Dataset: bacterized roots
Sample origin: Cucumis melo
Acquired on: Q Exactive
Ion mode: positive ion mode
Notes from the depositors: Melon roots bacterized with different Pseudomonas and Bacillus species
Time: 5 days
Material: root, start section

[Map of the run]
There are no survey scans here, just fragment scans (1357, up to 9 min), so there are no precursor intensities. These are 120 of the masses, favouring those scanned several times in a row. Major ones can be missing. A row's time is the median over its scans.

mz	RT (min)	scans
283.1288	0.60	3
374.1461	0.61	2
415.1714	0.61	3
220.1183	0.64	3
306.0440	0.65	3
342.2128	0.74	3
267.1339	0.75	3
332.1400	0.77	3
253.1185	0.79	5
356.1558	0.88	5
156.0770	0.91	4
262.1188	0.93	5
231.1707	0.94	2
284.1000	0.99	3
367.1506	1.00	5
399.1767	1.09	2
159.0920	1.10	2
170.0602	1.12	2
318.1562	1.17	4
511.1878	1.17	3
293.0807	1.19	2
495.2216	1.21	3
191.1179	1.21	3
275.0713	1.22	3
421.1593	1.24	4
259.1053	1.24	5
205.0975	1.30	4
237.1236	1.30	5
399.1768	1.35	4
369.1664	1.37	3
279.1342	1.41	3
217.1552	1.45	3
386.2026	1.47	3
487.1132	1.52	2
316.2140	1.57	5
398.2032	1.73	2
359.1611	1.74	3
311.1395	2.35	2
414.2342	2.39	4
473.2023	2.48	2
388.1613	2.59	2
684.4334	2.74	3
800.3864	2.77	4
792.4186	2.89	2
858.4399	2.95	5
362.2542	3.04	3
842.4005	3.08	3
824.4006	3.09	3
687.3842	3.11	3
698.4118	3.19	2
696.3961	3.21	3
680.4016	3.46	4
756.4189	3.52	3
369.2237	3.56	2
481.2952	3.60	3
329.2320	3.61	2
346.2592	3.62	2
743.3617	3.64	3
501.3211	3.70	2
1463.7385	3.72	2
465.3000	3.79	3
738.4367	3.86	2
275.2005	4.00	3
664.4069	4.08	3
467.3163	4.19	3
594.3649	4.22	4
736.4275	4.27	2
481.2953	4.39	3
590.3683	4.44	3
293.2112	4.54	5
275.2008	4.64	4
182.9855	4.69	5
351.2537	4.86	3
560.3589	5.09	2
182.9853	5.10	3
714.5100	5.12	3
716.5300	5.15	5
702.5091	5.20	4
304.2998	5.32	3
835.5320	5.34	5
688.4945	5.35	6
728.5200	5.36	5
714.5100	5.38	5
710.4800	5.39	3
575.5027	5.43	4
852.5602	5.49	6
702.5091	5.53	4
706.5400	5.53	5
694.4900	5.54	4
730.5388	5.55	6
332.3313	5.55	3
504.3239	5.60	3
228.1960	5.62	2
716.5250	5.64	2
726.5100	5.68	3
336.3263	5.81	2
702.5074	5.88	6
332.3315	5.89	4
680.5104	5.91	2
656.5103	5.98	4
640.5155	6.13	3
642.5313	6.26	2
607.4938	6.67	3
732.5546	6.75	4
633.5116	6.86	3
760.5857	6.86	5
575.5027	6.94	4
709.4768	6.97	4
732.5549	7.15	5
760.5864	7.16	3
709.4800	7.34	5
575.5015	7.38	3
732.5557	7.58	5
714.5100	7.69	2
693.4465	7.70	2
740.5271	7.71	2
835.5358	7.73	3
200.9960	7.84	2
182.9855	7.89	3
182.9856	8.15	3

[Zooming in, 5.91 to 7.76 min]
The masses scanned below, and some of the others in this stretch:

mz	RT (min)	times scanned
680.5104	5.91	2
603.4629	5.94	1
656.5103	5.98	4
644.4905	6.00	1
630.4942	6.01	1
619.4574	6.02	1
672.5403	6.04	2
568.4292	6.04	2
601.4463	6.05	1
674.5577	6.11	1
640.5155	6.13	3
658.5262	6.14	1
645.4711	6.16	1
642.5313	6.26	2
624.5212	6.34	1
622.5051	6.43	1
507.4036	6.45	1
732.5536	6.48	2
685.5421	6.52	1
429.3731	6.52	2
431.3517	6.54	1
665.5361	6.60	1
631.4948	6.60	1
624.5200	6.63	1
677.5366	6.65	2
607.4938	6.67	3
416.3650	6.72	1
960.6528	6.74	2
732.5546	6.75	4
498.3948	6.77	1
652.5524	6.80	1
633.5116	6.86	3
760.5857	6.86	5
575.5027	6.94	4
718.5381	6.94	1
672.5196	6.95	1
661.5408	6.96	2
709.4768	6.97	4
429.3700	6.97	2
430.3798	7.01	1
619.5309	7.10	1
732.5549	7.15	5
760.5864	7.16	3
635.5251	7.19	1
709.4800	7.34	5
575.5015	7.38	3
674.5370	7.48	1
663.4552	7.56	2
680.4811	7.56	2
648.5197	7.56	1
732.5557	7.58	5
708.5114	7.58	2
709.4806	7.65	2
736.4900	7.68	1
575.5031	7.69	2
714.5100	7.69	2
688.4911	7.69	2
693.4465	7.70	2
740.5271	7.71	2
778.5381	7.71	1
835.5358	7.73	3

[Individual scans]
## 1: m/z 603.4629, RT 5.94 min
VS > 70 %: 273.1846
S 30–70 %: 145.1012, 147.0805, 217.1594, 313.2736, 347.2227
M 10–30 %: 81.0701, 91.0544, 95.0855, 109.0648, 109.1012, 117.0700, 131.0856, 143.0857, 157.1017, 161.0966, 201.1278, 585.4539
The ion is C37H63O6+.
Peaks:
m/z 585.4539 C37H61O5+
m/z 347.2227 C21H31O4+
m/z 313.2736 C19H37O3+
m/z 273.1846 C18H25O2+
m/z 217.1594 C15H21O+
m/z 201.1278 C14H17O+
m/z 161.0966 C11H13O+
m/z 157.1017 C12H13+
m/z 147.0805 C10H11O+
m/z 145.1012 C11H13+
m/z 143.0857 C11H11+
m/z 131.0856 C10H11+
m/z 117.0700 C9H9+
m/z 109.1012 C8H13+
m/z 109.0648 C7H9O+
m/z 95.0855 C7H11+
m/z 91.0544 C7H7+
m/z 81.0701 C6H9+

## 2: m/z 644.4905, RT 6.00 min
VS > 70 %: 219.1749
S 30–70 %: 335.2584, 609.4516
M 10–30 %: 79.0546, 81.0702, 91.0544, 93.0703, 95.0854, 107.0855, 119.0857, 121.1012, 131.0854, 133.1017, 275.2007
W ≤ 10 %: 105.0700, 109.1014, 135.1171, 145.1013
Ion C39H66NO6+, likely [M+NH4]+ of C39H62O6; structure open.
Ranked candidates for C39H62O6 [M+NH4]+:
CCC=CCC=CCC=CCCCCCCCC(=O)OCC(CO)OC(=O)CCCCCCCC1C=CC(=O)C1CC=CCC (in silico), p=0.05
CCC=CCC=CCC=CCCCCCCCC(=O)OC(CO)COC(=O)CCCCCCCC1C=CC(=O)C1CC=CCC (in silico), p=0.04
CCC=CCC=CCC=CCCCCCCCC(=O)OCC(O)COC(=O)CCCCCCCC1C=CC(=O)C1CC=CCC (in silico), p=0.03
not listed, p=0.88
Peaks:
m/z 609.4516 C39H61O5+
m/z 335.2584 C21H35O3+
m/z 275.2007 C18H27O2+
m/z 219.1749 C15H23O+
m/z 145.1013 C11H13+
m/z 135.1171 C10H15+
m/z 133.1017 C10H13+
m/z 131.0854 C10H11+
m/z 119.0857 C9H11+
m/z 109.1014 C8H13+
m/z 107.0855 C8H11+
m/z 105.0700 C8H9+
m/z 95.0854 C7H11+
m/z 93.0703 C7H9+
m/z 91.0544 C7H7+
m/z 81.0702 C6H9+
m/z 79.0546 C6H7+

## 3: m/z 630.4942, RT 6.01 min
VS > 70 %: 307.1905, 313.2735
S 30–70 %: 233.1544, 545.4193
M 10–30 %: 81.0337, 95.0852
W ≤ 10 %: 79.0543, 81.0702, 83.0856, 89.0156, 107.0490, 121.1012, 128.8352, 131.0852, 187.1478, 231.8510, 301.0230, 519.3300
Best ion formula, uncertain: C35H68NO8+.
Peaks:
m/z 545.4193 C34H57O5+
m/z 313.2735 C19H37O3+
m/z 307.1905 C18H27O4+
m/z 233.1544 C15H21O2+
m/z 187.1478 C14H19+
m/z 131.0852 C10H11+
m/z 107.0490 C7H7O+
m/z 95.0852 C7H11+
m/z 83.0856 C6H11+
m/z 81.0702 C6H9+
m/z 81.0337 C5H5O+
m/z 79.0543 C6H7+

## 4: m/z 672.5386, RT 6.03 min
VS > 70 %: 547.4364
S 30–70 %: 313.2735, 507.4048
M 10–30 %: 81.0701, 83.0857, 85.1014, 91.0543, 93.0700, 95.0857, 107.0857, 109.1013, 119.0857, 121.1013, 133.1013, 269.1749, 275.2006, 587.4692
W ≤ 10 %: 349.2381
Ion C38H74NO8+, likely [M+NH4]+ of C38H70O8; structure open.
Peaks:
m/z 587.4692 C37H63O5+
m/z 349.2381 C21H33O4+
m/z 313.2735 C19H37O3+
m/z 275.2006 C18H27O2+
m/z 269.1749 C15H25O4+
m/z 133.1013 C10H13+
m/z 119.0857 C9H11+
m/z 109.1013 C8H13+
m/z 107.0857 C8H11+
m/z 95.0857 C7H11+
m/z 93.0700 C7H9+
m/z 91.0543 C7H7+
m/z 85.1014 C6H13+
m/z 83.0857 C6H11+
m/z 81.0701 C6H9+

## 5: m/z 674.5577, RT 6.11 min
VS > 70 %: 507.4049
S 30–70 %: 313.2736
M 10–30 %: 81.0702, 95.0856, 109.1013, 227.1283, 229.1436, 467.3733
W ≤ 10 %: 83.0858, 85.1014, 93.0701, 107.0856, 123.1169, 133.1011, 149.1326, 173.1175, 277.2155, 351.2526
Ion C38H76NO8+, likely [M+NH4]+ of C38H72O8; structure open.
Peaks:
m/z 351.2526 C21H35O4+
m/z 313.2736 C19H37O3+
m/z 277.2155 C18H29O2+
m/z 229.1436 C12H21O4+
m/z 227.1283 C12H19O4+
m/z 173.1175 C9H17O3+
m/z 149.1326 C11H17+
m/z 133.1011 C10H13+
m/z 123.1169 C9H15+
m/z 109.1013 C8H13+
m/z 107.0856 C8H11+
m/z 95.0856 C7H11+
m/z 93.0701 C7H9+
m/z 85.1014 C6H13+
m/z 83.0858 C6H11+
m/z 81.0702 C6H9+

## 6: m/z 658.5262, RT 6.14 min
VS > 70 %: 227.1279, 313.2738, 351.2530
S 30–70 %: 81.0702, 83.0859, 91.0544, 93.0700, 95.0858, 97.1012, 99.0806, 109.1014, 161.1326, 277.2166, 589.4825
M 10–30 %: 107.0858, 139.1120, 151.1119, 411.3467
Best ion formula, uncertain: C37H72NO8+.
Peaks:
m/z 411.3467 C25H47O4+
m/z 351.2530 C21H35O4+
m/z 313.2738 C19H37O3+
m/z 277.2166 C18H29O2+
m/z 227.1279 C12H19O4+
m/z 161.1326 C12H17+
m/z 151.1119 C10H15O+
m/z 139.1120 C9H15O+
m/z 109.1014 C8H13+
m/z 107.0858 C8H11+
m/z 99.0806 C6H11O+
m/z 97.1012 C7H13+
m/z 95.0858 C7H11+
m/z 93.0700 C7H9+
m/z 91.0544 C7H7+
m/z 83.0859 C6H11+
m/z 81.0702 C6H9+

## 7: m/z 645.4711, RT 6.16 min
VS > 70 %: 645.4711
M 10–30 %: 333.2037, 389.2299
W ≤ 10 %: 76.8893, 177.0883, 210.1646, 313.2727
Best ion formula, uncertain: C37H66NaO7+.
Peaks:
m/z 645.4711 C37H66NaO7+ precursor
m/z 389.2299 C21H34NaO5+
m/z 333.2037 C18H30NaO4+
m/z 313.2727 C19H37O3+

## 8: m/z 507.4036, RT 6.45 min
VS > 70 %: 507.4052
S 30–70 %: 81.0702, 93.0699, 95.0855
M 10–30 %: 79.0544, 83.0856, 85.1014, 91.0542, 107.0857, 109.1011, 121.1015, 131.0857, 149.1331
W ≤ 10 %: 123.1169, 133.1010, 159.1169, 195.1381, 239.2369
Best ion formula, uncertain: C31H55O5+. May be an in-source fragment.
Peaks:
m/z 507.4052 C31H55O5+ precursor
m/z 239.2369 C16H31O+
m/z 195.1381 C12H19O2+
m/z 159.1169 C12H15+
m/z 149.1331 C11H17+
m/z 133.1010 C10H13+
m/z 131.0857 C10H11+
m/z 123.1169 C9H15+
m/z 109.1011 C8H13+
m/z 107.0857 C8H11+
m/z 95.0855 C7H11+
m/z 93.0699 C7H9+
m/z 91.0542 C7H7+
m/z 85.1014 C6H13+
m/z 83.0856 C6H11+
m/z 81.0702 C6H9+
m/z 79.0544 C6H7+

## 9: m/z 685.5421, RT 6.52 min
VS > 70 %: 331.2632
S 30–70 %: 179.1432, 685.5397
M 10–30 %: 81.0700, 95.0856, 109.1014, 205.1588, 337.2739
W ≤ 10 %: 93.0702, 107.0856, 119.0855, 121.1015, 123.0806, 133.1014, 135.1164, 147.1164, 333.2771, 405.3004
Best ion formula, uncertain: C39H74NO8+. The selected precursor is its M+1 isotope peak.

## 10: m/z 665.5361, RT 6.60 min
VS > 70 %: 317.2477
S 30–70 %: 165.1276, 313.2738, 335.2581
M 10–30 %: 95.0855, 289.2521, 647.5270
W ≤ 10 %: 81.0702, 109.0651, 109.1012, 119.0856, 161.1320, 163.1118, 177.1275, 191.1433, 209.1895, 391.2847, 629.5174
Best ion formula, uncertain: C40H73O7+.
Peaks:
m/z 647.5270 C40H71O6+
m/z 629.5174 C40H69O5+
m/z 391.2847 C24H39O4+
m/z 335.2581 C21H35O3+
m/z 317.2477 C21H33O2+
m/z 313.2738 C19H37O3+
m/z 289.2521 C20H33O+
m/z 209.1895 C14H25O+
m/z 191.1433 C13H19O+
m/z 177.1275 C12H17O+
m/z 165.1276 C11H17O+
m/z 163.1118 C11H15O+
m/z 161.1320 C12H17+
m/z 119.0856 C9H11+
m/z 109.1012 C8H13+
m/z 109.0651 C7H9O+
m/z 95.0855 C7H11+
m/z 81.0702 C6H9+

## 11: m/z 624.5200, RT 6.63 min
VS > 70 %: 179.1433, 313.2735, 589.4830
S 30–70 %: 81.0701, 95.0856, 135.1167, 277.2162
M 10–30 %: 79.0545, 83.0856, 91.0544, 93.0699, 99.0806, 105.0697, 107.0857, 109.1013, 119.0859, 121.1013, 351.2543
Ion C37H70NO6+, likely [M+NH4]+ of C37H66O6; structure open. Class: Glycerolipids.
Peaks:
m/z 589.4830 C37H65O5+
m/z 351.2543 C21H35O4+
m/z 313.2735 C19H37O3+
m/z 277.2162 C18H29O2+
m/z 179.1433 C12H19O+
m/z 135.1167 C10H15+
m/z 119.0859 C9H11+
m/z 109.1013 C8H13+
m/z 107.0857 C8H11+
m/z 105.0697 C8H9+
m/z 99.0806 C6H11O+
m/z 95.0856 C7H11+
m/z 93.0699 C7H9+
m/z 91.0544 C7H7+
m/z 83.0856 C6H11+
m/z 81.0701 C6H9+
m/z 79.0545 C6H7+

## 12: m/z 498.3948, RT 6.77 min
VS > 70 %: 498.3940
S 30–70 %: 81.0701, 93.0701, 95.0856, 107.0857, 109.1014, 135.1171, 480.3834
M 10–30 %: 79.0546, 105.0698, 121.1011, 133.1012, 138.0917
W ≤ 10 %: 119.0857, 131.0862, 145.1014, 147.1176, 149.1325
The ion is C32H52NO3+.
Peaks:
m/z 498.3940 C32H52NO3+ precursor
m/z 480.3834 C32H50NO2+
m/z 149.1325 C11H17+
m/z 147.1176 C11H15+
m/z 145.1014 C11H13+
m/z 138.0917 C8H12NO+
m/z 135.1171 C10H15+
m/z 133.1012 C10H13+
m/z 131.0862 C10H11+
m/z 119.0857 C9H11+
m/z 109.1014 C8H13+
m/z 107.0857 C8H11+
m/z 105.0698 C8H9+
m/z 95.0856 C7H11+
m/z 93.0701 C7H9+
m/z 81.0701 C6H9+
m/z 79.0546 C6H7+

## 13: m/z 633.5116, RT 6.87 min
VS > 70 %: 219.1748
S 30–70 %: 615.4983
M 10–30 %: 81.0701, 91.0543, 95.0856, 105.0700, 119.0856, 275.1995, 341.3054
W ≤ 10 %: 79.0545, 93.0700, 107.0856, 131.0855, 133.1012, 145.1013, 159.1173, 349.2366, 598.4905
Formula only (level 4): C39H68O6, [M+H]+.
Peaks:
m/z 615.4983 C39H67O5+
m/z 349.2366 C21H33O4+
m/z 341.3054 C21H41O3+
m/z 275.1995 C18H27O2+
m/z 219.1748 C15H23O+
m/z 145.1013 C11H13+
m/z 133.1012 C10H13+
m/z 131.0855 C10H11+
m/z 119.0856 C9H11+
m/z 107.0856 C8H11+
m/z 105.0700 C8H9+
m/z 95.0856 C7H11+
m/z 93.0700 C7H9+
m/z 91.0543 C7H7+
m/z 81.0701 C6H9+
m/z 79.0545 C6H7+

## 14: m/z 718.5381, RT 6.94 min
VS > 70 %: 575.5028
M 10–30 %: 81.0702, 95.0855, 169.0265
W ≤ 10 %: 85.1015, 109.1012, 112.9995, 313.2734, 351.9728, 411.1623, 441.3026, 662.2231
The ion is C39H77NO8P+. Class: Glycerophospholipids.
Peaks:
m/z 575.5028 C37H67O4+
m/z 313.2734 C19H37O3+
m/z 169.0265 C4H10O5P+
m/z 112.9995 CH6O4P+
m/z 109.1012 C8H13+
m/z 95.0855 C7H11+
m/z 85.1015 C6H13+
m/z 81.0702 C6H9+

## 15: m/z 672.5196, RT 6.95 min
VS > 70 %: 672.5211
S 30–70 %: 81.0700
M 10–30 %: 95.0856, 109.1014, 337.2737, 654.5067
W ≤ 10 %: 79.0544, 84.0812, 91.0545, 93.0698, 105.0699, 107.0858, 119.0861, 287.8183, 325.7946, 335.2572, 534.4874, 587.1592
Best ion formula, uncertain: C41H70NO6+.
Peaks:
m/z 672.5211 C41H70NO6+ precursor
m/z 654.5067 C41H68NO5+
m/z 534.4874 C34H64NO3+
m/z 337.2737 C21H37O3+
m/z 335.2572 C21H35O3+
m/z 119.0861 C9H11+
m/z 109.1014 C8H13+
m/z 107.0858 C8H11+
m/z 105.0699 C8H9+
m/z 95.0856 C7H11+
m/z 93.0698 C7H9+
m/z 91.0545 C7H7+
m/z 84.0812 C5H10N+
m/z 81.0700 C6H9+
m/z 79.0544 C6H7+

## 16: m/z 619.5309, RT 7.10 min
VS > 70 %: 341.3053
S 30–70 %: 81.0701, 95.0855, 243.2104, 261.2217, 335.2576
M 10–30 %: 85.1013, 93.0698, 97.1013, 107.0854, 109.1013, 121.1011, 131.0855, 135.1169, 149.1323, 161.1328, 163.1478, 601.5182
Ion C39H71O5+, likely [M+H]+ of C39H70O5; structure open. Class: Glycerolipids.
Peaks:
m/z 601.5182 C39H69O4+
m/z 341.3053 C21H41O3+
m/z 335.2576 C21H35O3+
m/z 261.2217 C18H29O+
m/z 243.2104 C18H27+
m/z 163.1478 C12H19+
m/z 161.1328 C12H17+
m/z 149.1323 C11H17+
m/z 135.1169 C10H15+
m/z 131.0855 C10H11+
m/z 109.1013 C8H13+
m/z 107.0854 C8H11+
m/z 97.1013 C7H13+
m/z 95.0855 C7H11+
m/z 93.0698 C7H9+
m/z 85.1013 C6H13+
m/z 81.0701 C6H9+

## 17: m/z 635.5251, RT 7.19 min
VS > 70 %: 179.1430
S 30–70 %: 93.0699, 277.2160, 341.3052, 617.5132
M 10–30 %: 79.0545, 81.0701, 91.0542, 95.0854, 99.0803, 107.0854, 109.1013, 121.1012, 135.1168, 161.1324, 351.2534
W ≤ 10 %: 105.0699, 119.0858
Best ion formula, uncertain: C39H71O6+.
Peaks:
m/z 617.5132 C39H69O5+
m/z 351.2534 C21H35O4+
m/z 341.3052 C21H41O3+
m/z 277.2160 C18H29O2+
m/z 179.1430 C12H19O+
m/z 161.1324 C12H17+
m/z 135.1168 C10H15+
m/z 119.0858 C9H11+
m/z 109.1013 C8H13+
m/z 107.0854 C8H11+
m/z 105.0699 C8H9+
m/z 99.0803 C6H11O+
m/z 95.0854 C7H11+
m/z 93.0699 C7H9+
m/z 91.0542 C7H7+
m/z 81.0701 C6H9+
m/z 79.0545 C6H7+

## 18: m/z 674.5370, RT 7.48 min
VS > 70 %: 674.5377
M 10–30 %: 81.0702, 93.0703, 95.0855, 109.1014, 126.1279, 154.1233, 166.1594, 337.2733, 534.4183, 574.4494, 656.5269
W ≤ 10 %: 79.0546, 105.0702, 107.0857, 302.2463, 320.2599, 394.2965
Ion C41H72NO6+; neutral C41H71NO6, RDBE 7; structure open.
Peaks:
m/z 674.5377 C41H72NO6+ precursor
m/z 656.5269 C41H70NO5+
m/z 574.4494 C35H60NO5+
m/z 534.4183 C32H56NO5+
m/z 394.2965 C23H40NO4+
m/z 337.2733 C21H37O3+
m/z 320.2599 C20H34NO2+
m/z 166.1594 C11H20N+
m/z 154.1233 C9H16NO+
m/z 126.1279 C8H16N+
m/z 109.1014 C8H13+
m/z 107.0857 C8H11+
m/z 105.0702 C8H9+
m/z 95.0855 C7H11+
m/z 93.0703 C7H9+
m/z 81.0702 C6H9+
m/z 79.0546 C6H7+

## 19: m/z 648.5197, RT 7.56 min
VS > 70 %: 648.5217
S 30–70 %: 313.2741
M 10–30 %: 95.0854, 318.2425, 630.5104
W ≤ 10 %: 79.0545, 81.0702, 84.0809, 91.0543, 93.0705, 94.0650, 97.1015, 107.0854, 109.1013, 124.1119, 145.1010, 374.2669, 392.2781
Best ion formula, uncertain: C39H70NO6+.
Peaks:
m/z 648.5217 C39H70NO6+ precursor
m/z 630.5104 C39H68NO5+
m/z 392.2781 C23H38NO4+
m/z 318.2425 C20H32NO2+
m/z 313.2741 C19H37O3+
m/z 145.1010 C11H13+
m/z 124.1119 C8H14N+
m/z 109.1013 C8H13+
m/z 107.0854 C8H11+
m/z 97.1015 C7H13+
m/z 95.0854 C7H11+
m/z 94.0650 C6H8N+
m/z 93.0705 C7H9+
m/z 91.0543 C7H7+
m/z 84.0809 C5H10N+
m/z 81.0702 C6H9+
m/z 79.0545 C6H7+

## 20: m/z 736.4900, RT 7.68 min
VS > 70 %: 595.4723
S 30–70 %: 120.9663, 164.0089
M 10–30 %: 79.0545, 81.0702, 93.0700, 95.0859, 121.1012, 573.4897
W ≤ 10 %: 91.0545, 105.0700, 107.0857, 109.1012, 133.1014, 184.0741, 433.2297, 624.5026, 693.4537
The ion is C39H72NNaO8P+. Class: Glycerophospholipids.
Peaks:
m/z 573.4897 C37H65O4+
m/z 164.0089 C2H8NNaO4P+
m/z 133.1014 C10H13+
m/z 109.1012 C8H13+
m/z 107.0857 C8H11+
m/z 105.0700 C8H9+
m/z 95.0859 C7H11+
m/z 93.0700 C7H9+
m/z 91.0545 C7H7+
m/z 81.0702 C6H9+
m/z 79.0545 C6H7+

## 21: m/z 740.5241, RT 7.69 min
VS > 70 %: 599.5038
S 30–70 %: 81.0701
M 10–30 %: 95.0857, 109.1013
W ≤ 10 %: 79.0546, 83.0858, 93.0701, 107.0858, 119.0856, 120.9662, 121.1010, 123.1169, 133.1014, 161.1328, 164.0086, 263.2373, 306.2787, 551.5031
[M+H]+ of PE 36:4, C41H74NO8P (rule-based lipid annotation). Only the total of carbons and double bonds is known.
Peaks:
m/z 599.5038 C39H67O4+
m/z 551.5031 C35H67O4+
m/z 306.2787 C20H36NO+
m/z 263.2373 C18H31O+
m/z 161.1328 C12H17+
m/z 133.1014 C10H13+
m/z 123.1169 C9H15+
m/z 119.0856 C9H11+
m/z 109.1013 C8H13+
m/z 107.0858 C8H11+
m/z 95.0857 C7H11+
m/z 93.0701 C7H9+
m/z 83.0858 C6H11+
m/z 81.0701 C6H9+
m/z 79.0546 C6H7+

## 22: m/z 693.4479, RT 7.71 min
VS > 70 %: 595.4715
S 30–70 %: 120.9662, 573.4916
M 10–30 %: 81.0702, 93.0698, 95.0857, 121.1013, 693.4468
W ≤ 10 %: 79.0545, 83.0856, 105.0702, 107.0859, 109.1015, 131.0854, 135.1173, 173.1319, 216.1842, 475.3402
Ion C37H67NaO8P+, likely [M+Na]+ of C37H67O8P; structure open. Class: Glycerophospholipids.
Peaks:
m/z 693.4468 C37H67NaO8P+ precursor
m/z 595.4715 C37H64NaO4+
m/z 135.1173 C10H15+
m/z 131.0854 C10H11+
m/z 109.1015 C8H13+
m/z 107.0859 C8H11+
m/z 105.0702 C8H9+
m/z 95.0857 C7H11+
m/z 93.0698 C7H9+
m/z 83.0856 C6H11+
m/z 81.0702 C6H9+
m/z 79.0545 C6H7+

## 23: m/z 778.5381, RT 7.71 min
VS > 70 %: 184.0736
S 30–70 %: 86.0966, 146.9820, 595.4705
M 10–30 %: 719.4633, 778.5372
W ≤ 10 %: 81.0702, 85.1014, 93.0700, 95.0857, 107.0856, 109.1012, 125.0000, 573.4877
The ion is C42H78NNaO8P+. Class: Glycerophospholipids.
Peaks:
m/z 778.5372 C42H78NNaO8P+ precursor
m/z 719.4633 C39H69NaO8P+
m/z 146.9820 C2H5NaO4P+
m/z 95.0857 C7H11+
m/z 86.0966 C5H12N+

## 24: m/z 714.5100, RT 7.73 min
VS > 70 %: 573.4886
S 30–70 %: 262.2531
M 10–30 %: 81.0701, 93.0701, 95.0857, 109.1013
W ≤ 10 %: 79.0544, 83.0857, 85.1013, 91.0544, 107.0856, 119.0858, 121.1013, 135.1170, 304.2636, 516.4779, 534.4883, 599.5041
Level 3: PE 34:3 | C39H72NO8P | [M+H]+.
Peaks:
m/z 573.4886 C37H65O4+
m/z 534.4883 C34H64NO3+
m/z 516.4779 C34H62NO2+
m/z 304.2636 C20H34NO+
m/z 262.2531 C18H32N+
m/z 135.1170 C10H15+
m/z 119.0858 C9H11+
m/z 109.1013 C8H13+
m/z 107.0856 C8H11+
m/z 95.0857 C7H11+
m/z 93.0701 C7H9+
m/z 91.0544 C7H7+
m/z 85.1013 C6H13+
m/z 83.0857 C6H11+
m/z 81.0701 C6H9+
m/z 79.0544 C6H7+

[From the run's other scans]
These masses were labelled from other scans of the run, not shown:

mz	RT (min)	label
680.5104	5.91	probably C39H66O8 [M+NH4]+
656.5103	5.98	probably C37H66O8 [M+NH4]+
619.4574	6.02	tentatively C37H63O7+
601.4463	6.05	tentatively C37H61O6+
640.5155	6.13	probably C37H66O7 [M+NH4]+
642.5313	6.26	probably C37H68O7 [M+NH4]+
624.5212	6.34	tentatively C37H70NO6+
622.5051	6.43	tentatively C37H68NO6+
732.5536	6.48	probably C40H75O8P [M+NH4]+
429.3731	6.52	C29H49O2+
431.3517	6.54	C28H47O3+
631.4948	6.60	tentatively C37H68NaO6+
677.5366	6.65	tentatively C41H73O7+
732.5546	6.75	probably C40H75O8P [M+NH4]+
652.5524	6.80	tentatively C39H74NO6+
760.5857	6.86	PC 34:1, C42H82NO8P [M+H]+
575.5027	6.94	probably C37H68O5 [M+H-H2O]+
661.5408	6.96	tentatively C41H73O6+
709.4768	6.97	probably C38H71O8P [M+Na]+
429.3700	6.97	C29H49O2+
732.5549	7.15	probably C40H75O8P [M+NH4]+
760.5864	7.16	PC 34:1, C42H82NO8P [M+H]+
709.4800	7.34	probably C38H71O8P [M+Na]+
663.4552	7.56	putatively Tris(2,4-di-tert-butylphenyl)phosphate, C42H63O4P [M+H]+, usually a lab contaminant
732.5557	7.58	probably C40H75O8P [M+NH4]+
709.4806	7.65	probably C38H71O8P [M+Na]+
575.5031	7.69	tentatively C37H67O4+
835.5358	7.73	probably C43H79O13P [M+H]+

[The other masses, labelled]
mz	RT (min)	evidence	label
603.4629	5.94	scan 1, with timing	probably [M+H-2H2O]+ of the molecule that gives 656.5103 (C37H66O8)
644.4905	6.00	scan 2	probably C39H62O6 [M+NH4]+
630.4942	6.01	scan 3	tentatively C35H68NO8+
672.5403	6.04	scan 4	probably C38H70O8 [M+NH4]+
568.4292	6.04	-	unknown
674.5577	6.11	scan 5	probably C38H72O8 [M+NH4]+
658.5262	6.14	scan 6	tentatively C37H72NO8+
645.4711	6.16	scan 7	tentatively C37H66NaO7+
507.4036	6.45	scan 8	tentatively C31H55O5+
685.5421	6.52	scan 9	perhaps an isotope peak of C39H74NO8+
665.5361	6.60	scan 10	tentatively C40H73O7+
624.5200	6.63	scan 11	probably C37H66O6 [M+NH4]+
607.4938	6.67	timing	probably [M+H]+ of the molecule that gives 624.5200 (C37H66O6)
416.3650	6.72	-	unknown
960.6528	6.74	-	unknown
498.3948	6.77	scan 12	C32H52NO3+
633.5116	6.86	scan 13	probably C39H68O6 [M+H]+
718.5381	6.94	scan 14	C39H77NO8P+
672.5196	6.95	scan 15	tentatively C41H70NO6+
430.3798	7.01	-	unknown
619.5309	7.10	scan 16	probably C39H70O5 [M+H]+
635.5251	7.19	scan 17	tentatively C39H71O6+
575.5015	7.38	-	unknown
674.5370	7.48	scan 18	C41H72NO6+
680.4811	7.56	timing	probably [M+NH4]+ of the molecule that gives 663.4552 (putatively Tris(2,4-di-tert-butylphenyl)phosphate), usually a lab contaminant
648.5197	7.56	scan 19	tentatively C39H70NO6+
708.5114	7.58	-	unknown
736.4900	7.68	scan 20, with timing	probably [M+Na]+ of the molecule that gives 714.5100 (PE 34:3)
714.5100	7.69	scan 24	PE 34:3, C39H72NO8P [M+H]+
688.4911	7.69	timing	probably [M+NH4]+ of the molecule that gives 693.4465 (C37H67O8P)
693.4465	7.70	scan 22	probably C37H67O8P [M+Na]+
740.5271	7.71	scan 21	PE 36:4, C41H74NO8P [M+H]+
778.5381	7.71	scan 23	C42H78NNaO8P+

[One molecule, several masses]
- At 5.98 min, 2 masses probably come from one molecule, C37H66O8: 656.5103 [M+NH4]+ and 603.4629 [M+H-2H2O]+.
- At 6.63 min, 2 masses probably come from one molecule, C37H66O6: 624.5200 [M+NH4]+ and 607.4938 [M+H]+.
- At 7.56 min, 2 masses probably come from one molecule, putatively Tris(2,4-di-tert-butylphenyl)phosphate (C42H63O4P), usually a lab contaminant: 663.4552 [M+H]+ and 680.4811 [M+NH4]+.
- At 7.69 min, 2 masses probably come from one molecule, PE 34:3 (C39H72NO8P): 714.5100 [M+H]+ and 736.4900 [M+Na]+.
- At 7.70 min, 2 masses probably come from one molecule, C37H67O8P: 693.4465 [M+Na]+ and 688.4911 [M+NH4]+.